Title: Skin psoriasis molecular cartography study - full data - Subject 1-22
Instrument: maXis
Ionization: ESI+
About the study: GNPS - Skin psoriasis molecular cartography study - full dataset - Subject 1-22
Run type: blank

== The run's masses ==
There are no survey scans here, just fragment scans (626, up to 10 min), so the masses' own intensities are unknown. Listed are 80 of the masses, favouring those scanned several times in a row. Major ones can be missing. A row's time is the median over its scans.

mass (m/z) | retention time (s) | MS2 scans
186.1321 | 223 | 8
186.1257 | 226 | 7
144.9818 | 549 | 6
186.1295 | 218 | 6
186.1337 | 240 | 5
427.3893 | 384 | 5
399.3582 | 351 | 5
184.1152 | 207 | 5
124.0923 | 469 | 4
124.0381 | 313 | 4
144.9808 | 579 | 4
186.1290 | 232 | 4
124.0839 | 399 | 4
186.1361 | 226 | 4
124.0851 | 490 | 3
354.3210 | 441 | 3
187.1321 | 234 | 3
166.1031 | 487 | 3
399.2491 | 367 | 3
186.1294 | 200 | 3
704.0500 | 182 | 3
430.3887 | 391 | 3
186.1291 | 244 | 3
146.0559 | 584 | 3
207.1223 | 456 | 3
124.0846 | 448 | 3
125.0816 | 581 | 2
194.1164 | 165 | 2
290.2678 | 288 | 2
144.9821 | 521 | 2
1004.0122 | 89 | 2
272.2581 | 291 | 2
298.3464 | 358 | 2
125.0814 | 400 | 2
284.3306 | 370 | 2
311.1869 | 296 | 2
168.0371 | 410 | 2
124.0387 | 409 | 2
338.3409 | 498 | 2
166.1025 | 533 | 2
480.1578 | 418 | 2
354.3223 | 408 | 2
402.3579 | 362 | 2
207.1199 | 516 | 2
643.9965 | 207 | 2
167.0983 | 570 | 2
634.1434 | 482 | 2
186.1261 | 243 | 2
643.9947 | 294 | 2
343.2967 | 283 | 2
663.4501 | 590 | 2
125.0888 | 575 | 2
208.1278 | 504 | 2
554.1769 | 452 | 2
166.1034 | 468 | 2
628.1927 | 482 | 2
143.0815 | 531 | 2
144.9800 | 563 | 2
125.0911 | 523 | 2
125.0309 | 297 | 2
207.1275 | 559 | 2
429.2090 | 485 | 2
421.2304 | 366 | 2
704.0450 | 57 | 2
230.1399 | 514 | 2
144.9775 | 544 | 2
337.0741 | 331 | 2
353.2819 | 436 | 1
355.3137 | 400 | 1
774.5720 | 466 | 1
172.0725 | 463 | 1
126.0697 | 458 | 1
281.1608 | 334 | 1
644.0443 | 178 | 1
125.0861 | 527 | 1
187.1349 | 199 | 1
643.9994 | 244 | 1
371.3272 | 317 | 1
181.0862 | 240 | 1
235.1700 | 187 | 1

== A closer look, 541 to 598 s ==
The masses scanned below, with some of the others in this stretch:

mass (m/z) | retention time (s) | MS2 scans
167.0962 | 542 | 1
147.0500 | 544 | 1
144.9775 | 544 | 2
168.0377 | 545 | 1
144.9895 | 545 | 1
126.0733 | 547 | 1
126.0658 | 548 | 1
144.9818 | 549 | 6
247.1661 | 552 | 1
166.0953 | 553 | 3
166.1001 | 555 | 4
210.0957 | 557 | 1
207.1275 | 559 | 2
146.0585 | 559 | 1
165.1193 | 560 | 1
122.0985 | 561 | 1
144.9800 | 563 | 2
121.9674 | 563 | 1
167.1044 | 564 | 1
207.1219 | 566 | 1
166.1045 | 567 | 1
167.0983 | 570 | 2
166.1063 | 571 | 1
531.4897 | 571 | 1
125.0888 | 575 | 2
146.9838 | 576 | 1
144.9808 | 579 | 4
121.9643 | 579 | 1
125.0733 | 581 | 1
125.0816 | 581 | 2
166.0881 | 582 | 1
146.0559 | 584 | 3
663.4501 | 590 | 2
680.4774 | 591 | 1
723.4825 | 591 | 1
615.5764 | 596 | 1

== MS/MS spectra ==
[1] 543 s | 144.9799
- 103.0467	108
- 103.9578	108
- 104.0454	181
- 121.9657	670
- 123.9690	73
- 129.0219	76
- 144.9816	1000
Reads as inorganic or metal-containing ion.

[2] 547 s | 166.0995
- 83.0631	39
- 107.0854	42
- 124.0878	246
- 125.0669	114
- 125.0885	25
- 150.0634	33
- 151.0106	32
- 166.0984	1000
Losses from the precursor: C2H2O to 124.0878. Fragments with one fitting formula: 107.0854 C8H11+.

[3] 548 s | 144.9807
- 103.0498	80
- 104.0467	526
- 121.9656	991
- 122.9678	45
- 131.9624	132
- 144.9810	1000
Tentative composition C2H7ClO3P+. A better scan would help confirm this. Some main peaks are unassigned, so the spectrum may be mixed.

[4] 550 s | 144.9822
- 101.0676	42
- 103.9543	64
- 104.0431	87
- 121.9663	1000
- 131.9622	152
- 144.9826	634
Reads as inorganic or metal-containing ion.

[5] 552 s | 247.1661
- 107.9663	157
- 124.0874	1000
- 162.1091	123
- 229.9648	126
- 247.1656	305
Composition C12H19N6+; not identified further. A better scan would help confirm this.
Peaks:
  124.0874 = C6H10N3+
  247.1656 = C12H19N6+ (precursor)

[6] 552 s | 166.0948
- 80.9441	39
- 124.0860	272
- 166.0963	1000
C6H13N3NaO+; most likely C6H13N3O as [M+Na]+. No structure assigned. A better scan would help confirm this.
Peaks:
  124.0860 = C6H10N3+
  166.0963 = C6H13N3NaO+ (precursor)

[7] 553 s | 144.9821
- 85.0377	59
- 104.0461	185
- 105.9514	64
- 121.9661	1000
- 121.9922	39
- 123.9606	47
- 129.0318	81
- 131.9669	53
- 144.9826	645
Reads as inorganic or metal-containing ion.

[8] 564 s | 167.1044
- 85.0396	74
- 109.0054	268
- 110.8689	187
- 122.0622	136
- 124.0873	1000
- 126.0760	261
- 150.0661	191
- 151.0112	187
Unknown.

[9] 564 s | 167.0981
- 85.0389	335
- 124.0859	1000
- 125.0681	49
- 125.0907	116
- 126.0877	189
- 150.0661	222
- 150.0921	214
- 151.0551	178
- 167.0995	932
Tentative composition C6H13N3NaO+. What was isolated is the M+1 isotope of that ion.

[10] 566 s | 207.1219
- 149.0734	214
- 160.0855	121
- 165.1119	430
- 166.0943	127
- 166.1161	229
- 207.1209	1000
Tentative composition C8H16N4NaO+. This ion alone may not settle the call.

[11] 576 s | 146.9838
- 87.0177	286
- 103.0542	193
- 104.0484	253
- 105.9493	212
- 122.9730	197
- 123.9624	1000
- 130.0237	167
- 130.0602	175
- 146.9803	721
Reads as inorganic or metal-containing ion. A better scan would help confirm this.

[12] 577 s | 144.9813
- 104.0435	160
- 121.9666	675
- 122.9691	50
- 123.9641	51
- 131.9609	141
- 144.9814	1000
Reads as inorganic or metal-containing ion.

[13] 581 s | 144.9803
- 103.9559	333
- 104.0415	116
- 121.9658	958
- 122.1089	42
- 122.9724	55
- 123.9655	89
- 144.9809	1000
Reads as inorganic or metal-containing ion.

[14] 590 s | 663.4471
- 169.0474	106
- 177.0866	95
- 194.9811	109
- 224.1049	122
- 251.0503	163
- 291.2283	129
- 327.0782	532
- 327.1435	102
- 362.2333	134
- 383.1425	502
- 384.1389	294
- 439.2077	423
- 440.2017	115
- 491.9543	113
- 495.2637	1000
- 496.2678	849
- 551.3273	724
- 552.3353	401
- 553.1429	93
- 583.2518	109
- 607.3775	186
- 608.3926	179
[M+H]+ of C42H63O4P, probably Tris(2,4-di-tert-butylphenyl)phosphate, CC(C)(C)c1ccc(OP(=O)(Oc2ccc(C(C)(C)C)cc2C(C)(C)C)Oc2ccc(C(C)(C)C)cc2C(C)(C)C)c(C(C)(C)C)c1. Likely class: Organic phosphoric acids and derivatives.
Peaks:
  383.1425 = C22H24O4P+
  495.2637 = C30H40O4P+
  551.3273 = C34H48O4P+
  552.3353 = C34H49O4P+•
Ranked candidates for C42H63O4P [M+H]+:
  Tris(2,4-di-tert-butylphenyl)phosphate, CC(C)(C)c1ccc(OP(=O)(Oc2ccc(C(C)(C)C)cc2C(C)(C)C)Oc2ccc(C(C)(C)C)cc2C(C)(C)C)c(C(C)(C)C)c1 (0.78)
  not listed (0.22)

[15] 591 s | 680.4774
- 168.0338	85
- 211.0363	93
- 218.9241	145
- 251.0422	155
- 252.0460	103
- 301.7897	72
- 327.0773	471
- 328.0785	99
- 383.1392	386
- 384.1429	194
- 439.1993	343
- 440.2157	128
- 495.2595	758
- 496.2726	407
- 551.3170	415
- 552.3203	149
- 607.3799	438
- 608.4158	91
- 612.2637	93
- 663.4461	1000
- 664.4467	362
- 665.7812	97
Comes out with scan 14, and the two masses fit one molecule, C42H63O4P, as [M+H]+ there and [M+NH4]+ here. That would make the ion C42H67NO4P+.

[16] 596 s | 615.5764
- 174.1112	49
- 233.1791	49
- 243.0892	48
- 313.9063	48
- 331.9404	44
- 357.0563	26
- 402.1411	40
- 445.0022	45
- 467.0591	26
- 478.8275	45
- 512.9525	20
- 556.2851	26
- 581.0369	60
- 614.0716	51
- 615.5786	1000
Composition C38H76N2NaO2+; not identified further. This ion alone may not settle the call.

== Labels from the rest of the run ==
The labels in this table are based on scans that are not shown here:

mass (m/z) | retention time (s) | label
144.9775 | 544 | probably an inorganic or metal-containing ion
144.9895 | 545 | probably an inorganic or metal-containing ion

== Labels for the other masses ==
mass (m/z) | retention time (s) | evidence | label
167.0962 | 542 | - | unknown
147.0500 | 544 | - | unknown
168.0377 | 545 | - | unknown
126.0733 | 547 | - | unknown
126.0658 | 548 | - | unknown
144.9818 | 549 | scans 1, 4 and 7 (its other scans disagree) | probably an inorganic or metal-containing ion
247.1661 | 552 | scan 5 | probably C12H19N6+
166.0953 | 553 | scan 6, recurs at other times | probably C6H13N3O [M+Na]+ (perhaps background, or a peak's tail)
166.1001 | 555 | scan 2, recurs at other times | unknown (perhaps background, or a peak's tail)
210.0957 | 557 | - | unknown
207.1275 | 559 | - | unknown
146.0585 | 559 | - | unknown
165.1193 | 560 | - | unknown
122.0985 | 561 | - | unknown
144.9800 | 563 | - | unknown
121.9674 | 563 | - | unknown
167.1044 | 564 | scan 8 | unknown
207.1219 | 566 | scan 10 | tentatively C8H16N4NaO+
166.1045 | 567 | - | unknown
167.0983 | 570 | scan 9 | perhaps an isotope peak of C6H13N3NaO+
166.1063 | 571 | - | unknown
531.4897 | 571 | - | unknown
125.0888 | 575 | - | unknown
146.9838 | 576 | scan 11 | probably an inorganic or metal-containing ion
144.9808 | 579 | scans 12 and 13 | probably an inorganic or metal-containing ion
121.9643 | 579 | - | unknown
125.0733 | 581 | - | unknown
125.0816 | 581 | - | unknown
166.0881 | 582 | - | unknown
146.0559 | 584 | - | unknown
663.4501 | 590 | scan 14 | likely Tris(2,4-di-tert-butylphenyl)phosphate, C42H63O4P [M+H]+, usually a lab contaminant
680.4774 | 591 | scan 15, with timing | probably [M+NH4]+ of the molecule that gives 663.4501 (likely Tris(2,4-di-tert-butylphenyl)phosphate), usually a lab contaminant
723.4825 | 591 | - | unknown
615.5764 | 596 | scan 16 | probably C38H76N2NaO2+

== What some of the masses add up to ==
- At 590 s, 2 masses probably come from one molecule, likely Tris(2,4-di-tert-butylphenyl)phosphate (C42H63O4P), usually a lab contaminant: 663.4501 [M+H]+ and 680.4774 [M+NH4]+.